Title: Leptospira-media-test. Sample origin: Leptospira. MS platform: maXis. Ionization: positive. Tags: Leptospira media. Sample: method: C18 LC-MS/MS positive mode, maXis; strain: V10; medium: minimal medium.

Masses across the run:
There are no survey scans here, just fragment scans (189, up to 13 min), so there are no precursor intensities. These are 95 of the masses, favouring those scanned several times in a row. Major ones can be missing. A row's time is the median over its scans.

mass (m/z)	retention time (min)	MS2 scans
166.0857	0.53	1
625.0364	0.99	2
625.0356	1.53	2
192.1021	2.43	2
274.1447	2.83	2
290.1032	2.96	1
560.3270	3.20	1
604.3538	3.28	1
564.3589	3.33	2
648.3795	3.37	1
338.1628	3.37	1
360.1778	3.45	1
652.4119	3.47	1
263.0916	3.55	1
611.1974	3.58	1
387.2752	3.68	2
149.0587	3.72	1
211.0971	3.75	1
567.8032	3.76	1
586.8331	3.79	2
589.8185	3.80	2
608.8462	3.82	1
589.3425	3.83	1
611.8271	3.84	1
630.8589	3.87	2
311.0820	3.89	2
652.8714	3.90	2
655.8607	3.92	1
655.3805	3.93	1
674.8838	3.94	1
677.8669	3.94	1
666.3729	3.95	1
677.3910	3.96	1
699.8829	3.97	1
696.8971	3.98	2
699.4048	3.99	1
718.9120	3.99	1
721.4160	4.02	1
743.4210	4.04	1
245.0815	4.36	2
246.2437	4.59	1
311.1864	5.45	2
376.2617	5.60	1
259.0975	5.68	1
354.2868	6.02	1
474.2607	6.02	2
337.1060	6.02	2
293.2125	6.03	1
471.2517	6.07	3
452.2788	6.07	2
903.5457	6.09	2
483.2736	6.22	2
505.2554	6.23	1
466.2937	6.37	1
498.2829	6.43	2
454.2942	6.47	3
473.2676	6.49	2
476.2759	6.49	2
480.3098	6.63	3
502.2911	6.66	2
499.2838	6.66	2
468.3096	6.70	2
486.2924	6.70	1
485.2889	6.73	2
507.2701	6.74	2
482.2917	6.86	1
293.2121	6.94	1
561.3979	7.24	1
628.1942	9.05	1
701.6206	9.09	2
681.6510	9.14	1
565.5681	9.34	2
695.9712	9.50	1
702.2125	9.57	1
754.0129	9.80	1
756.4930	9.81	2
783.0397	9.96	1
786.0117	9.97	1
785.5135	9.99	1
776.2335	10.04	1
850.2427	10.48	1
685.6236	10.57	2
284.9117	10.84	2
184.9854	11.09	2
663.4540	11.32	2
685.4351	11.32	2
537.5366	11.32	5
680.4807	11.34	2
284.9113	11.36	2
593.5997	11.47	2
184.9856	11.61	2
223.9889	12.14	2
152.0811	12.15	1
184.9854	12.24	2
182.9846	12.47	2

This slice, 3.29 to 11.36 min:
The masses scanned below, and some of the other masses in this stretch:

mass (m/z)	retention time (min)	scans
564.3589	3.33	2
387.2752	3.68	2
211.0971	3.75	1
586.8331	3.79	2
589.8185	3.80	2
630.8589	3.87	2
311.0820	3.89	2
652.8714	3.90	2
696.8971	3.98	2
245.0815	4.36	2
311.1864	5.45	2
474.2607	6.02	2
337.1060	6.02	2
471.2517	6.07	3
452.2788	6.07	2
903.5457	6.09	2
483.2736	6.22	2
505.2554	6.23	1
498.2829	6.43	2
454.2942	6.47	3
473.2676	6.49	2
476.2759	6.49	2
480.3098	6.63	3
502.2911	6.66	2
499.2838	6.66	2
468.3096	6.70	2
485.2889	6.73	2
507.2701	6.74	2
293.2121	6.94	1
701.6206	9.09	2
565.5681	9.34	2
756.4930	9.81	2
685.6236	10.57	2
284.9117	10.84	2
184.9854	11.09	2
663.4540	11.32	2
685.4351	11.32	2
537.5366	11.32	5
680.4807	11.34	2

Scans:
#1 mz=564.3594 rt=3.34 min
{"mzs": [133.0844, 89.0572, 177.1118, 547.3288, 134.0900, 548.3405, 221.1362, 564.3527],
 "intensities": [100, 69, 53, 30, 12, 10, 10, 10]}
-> Neutral losses: NH3 to 547.3288. Composition C24H54NO13+; not identified further. This scan alone may not settle the call.

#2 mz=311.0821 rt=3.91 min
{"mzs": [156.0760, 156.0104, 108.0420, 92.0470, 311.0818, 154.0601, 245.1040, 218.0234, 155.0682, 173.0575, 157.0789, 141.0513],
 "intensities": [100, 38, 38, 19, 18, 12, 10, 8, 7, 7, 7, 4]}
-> [M+H]+ of C12H14N4O4S, probably Sulfadimethoxine, COc1cc(NS(=O)(=O)c2ccc(N)cc2)nc(OC)n1. Class: Benzene and substituted derivatives.
Possible structures for C12H14N4O4S [M+H]+ (probability): Sulfadimethoxine, COc1cc(NS(=O)(=O)c2ccc(N)cc2)nc(OC)n1 79%; sulphamoprine, COc1cc(OC)nc(NS(=O)(=O)c2ccc(N)cc2)n1 9%; Sulfadoxine, COc1ncnc(NS(=O)(=O)c2ccc(N)cc2)c1OC 5%; none of these 7%

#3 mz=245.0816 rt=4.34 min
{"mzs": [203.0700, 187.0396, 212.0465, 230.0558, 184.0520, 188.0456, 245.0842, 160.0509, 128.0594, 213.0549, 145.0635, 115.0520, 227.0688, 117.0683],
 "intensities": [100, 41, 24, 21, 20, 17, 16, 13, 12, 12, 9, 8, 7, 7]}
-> Neutral losses: CH4O to 213.0549, C2H2O to 203.0700. Candidate ion formulas, none certain: C14H13O4+ 0.95. Top candidate: [M+H]+ of C14H12O4. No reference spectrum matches.

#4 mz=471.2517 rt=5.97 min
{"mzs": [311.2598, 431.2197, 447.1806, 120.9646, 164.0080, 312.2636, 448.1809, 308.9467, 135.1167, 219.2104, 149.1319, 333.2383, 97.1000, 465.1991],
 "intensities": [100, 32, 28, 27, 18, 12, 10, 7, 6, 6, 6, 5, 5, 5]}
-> Low-mass fragments fit 149.1319 C11H17+, 135.1167 C10H15+. No confident formula. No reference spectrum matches.

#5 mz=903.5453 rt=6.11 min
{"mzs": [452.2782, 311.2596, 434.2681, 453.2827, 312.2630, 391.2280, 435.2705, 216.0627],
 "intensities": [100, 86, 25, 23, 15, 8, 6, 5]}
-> Tentative composition C42H85N2O14P2+. Class: Glycerophospholipids.

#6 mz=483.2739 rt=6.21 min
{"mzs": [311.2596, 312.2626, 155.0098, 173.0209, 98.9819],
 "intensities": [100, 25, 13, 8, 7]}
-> Composition C22H44O9P+; not identified further. This scan alone may not settle the call.

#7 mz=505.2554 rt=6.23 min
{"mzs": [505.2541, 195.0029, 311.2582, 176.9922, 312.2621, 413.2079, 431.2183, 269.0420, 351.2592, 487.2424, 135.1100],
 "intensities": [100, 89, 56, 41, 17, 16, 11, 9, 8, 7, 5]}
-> [M+Na]+ of LPG 16:1, C22H43O9P.

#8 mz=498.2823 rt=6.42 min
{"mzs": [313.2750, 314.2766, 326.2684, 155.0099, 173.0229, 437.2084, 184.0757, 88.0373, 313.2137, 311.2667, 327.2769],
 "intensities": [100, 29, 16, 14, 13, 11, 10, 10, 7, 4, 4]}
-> Likely the lipid LPS 16:0 (C22H44NO9P, [M+H]+).

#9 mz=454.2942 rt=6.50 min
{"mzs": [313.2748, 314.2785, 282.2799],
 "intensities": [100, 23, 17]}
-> Fragments are those of a lysophosphatidylethanolamine. Mass fits LPE 16:0, C21H44NO7P, as [M+H]+.

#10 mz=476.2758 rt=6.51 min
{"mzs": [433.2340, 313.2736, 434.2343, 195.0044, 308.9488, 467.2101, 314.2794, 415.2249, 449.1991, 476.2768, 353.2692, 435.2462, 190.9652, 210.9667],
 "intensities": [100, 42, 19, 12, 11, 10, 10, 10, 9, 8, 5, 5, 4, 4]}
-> Comes out with scan 9, and together they fit one molecule, C21H44NO7P, as [M+H]+ there and [M+Na]+ here. A weak lead: LPE 16:0, C21H44NO7P, [M+Na]+.

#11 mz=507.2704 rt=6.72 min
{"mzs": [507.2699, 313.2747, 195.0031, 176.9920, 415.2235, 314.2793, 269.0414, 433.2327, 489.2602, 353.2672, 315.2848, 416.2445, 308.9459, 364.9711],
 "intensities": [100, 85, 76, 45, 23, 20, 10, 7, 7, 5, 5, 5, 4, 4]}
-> [M+Na]+ of LPG 16:0, C22H45O9P.

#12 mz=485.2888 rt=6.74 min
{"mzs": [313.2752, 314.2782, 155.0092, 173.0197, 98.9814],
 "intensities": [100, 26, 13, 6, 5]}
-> Comes out with scan 11, and together they fit one molecule, C22H45O9P, as [M+Na]+ there and [M+H]+ here. The ion is then C22H46O9P+.

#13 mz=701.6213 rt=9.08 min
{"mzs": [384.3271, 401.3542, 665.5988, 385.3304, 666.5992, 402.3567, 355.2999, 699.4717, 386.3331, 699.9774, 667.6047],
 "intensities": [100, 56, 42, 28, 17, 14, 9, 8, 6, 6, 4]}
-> Neutral losses: 2 H2O to 665.5988. Tentative composition C44H81N2O4+. Class: Fatty Acyls.
Possible structures for C44H80N2O4 [M+H]+ (probability): CCCCCCC(O)CCCCCCCCCCC(=O)NCc1cccc(CNC(=O)CCCCCCCCCCC(O)CCCCCC)c1 28%; CCCCCCC(O)CCCCCCCCCCC(=O)NCc1ccc(CNC(=O)CCCCCCCCCCC(O)CCCCCC)cc1 17%; CCCCCCCC(O)CCCCCCCCCC(=O)NCc1cccc(CNC(=O)CCCCCCCCCC(O)CCCCCCC)c1 3%; none of these 52%

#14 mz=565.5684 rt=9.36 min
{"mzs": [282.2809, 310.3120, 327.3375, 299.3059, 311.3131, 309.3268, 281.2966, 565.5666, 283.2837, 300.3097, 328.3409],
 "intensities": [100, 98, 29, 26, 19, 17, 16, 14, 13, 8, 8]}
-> Tentative composition C36H73N2O2+. The call may need more than this one scan.

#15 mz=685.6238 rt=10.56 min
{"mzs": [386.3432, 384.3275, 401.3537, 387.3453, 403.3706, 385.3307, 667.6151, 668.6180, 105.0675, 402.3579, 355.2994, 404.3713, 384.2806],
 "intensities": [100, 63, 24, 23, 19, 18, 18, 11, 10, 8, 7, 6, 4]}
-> Tentative composition C44H81N2O3+.
Possible structures for C44H80N2O3 [M+H]+ (probability): CCCCCCCCCCCCCCCCCC(=O)NCc1cccc(CNC(=O)CCCCCCCCCCC(O)CCCCCC)c1 26%; none of these 74%

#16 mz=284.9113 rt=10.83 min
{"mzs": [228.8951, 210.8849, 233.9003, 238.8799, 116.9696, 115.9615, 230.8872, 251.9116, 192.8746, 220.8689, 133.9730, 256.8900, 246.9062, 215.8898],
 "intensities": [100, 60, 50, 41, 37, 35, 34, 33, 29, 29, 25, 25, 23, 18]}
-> Likely inorganic or metal-containing ion.

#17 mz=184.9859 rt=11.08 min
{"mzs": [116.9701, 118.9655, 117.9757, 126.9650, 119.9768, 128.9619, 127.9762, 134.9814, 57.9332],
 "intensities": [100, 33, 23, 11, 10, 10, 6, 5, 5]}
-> Likely inorganic or metal-containing ion.

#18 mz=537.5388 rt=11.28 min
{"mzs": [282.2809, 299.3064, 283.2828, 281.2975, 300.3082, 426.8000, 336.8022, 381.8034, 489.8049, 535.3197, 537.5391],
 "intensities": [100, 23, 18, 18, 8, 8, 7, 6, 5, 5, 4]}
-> Composition C34H69N2O2+; not identified further. This scan alone may not settle the call.

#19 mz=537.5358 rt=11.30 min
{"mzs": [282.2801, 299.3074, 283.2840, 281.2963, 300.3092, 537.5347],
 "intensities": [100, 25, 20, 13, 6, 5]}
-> Tentatively N-[2-(hexadecanoylamino)ethyl]hexadecanamide, CCCCCCCCCCCCCCCC(=O)NCCNC(=O)CCCCCCCCCCCCCCC or a related isomer (C34H68N2O2, [M+H]+). Class: Fatty Acyls.

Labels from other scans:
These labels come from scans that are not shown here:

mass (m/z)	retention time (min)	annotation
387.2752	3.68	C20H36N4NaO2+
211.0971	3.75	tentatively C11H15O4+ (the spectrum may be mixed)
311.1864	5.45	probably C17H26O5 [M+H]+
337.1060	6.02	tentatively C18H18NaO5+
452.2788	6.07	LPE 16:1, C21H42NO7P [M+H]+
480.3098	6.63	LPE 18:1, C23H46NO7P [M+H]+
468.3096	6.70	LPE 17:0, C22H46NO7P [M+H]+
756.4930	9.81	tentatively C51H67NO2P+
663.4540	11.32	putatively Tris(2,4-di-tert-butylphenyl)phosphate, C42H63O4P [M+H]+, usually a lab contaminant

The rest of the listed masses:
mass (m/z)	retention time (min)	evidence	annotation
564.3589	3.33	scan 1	probably C24H54NO13+
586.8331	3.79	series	likely an ethoxylated polymer, in a series 44.026 Da apart in neutral mass
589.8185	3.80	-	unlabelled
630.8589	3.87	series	likely an ethoxylated polymer, in a series 44.026 Da apart in neutral mass
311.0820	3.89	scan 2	likely Sulfadimethoxine, C12H14N4O4S [M+H]+, often an added standard
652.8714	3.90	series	likely an ethoxylated polymer, in a series 44.026 Da apart in neutral mass
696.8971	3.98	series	likely an ethoxylated polymer, in a series 44.026 Da apart in neutral mass
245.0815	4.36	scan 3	unlabelled
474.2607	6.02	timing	probably [M+Na]+ of the molecule that gives 452.2788 (LPE 16:1)
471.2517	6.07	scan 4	unlabelled
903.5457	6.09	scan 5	tentatively C42H85N2O14P2+
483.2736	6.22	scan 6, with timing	probably [M+H]+ of the molecule that gives 505.2554 (LPG 16:1)
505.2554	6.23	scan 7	LPG 16:1, C22H43O9P [M+Na]+
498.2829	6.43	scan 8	likely LPS 16:0, C22H44NO9P [M+H]+
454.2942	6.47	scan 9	LPE 16:0, C21H44NO7P [M+H]+
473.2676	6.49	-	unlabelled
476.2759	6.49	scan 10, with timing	probably [M+Na]+ of the molecule that gives 454.2942 (LPE 16:0)
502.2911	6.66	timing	probably [M+Na]+ of the molecule that gives 480.3098 (LPE 18:1)
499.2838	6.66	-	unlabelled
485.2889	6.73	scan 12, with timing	probably [M+H]+ of the molecule that gives 507.2701 (LPG 16:0)
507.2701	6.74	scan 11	LPG 16:0, C22H45O9P [M+Na]+
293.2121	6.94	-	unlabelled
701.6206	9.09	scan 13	tentatively C44H81N2O4+
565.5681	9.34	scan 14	tentatively C36H73N2O2+
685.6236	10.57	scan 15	tentatively C44H81N2O3+
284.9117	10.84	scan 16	probably an inorganic or metal-containing ion
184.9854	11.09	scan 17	probably an inorganic or metal-containing ion
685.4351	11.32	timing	probably [M+Na]+ of the molecule that gives 663.4540 (putatively Tris(2,4-di-tert-butylphenyl)phosphate), usually a lab contaminant
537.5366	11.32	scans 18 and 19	tentatively N-[2-(hexadecanoylamino)ethyl]hexadecanamide or an isomer, C34H68N2O2 [M+H]+, usually a lab contaminant
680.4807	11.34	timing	probably [M+NH4]+ of the molecule that gives 663.4540 (putatively Tris(2,4-di-tert-butylphenyl)phosphate), usually a lab contaminant

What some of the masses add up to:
- At 6.07 min, 2 masses probably come from one molecule, LPE 16:1 (C21H42NO7P): 452.2788 [M+H]+ and 474.2607 [M+Na]+.
- At 6.23 min, 2 masses probably come from one molecule, LPG 16:1 (C22H43O9P): 505.2554 [M+Na]+ and 483.2736 [M+H]+.
- At 6.47 min, 2 masses probably come from one molecule, LPE 16:0 (C21H44NO7P): 454.2942 [M+H]+ and 476.2759 [M+Na]+.
- At 6.63 min, 2 masses probably come from one molecule, LPE 18:1 (C23H46NO7P): 480.3098 [M+H]+ and 502.2911 [M+Na]+.
- At 6.74 min, 2 masses probably come from one molecule, LPG 16:0 (C22H45O9P): 507.2701 [M+Na]+ and 485.2889 [M+H]+.
- At 11.32 min, 3 masses probably come from one molecule, putatively Tris(2,4-di-tert-butylphenyl)phosphate (C42H63O4P), usually a lab contaminant: 663.4540 [M+H]+, 685.4351 [M+Na]+ and 680.4807 [M+NH4]+.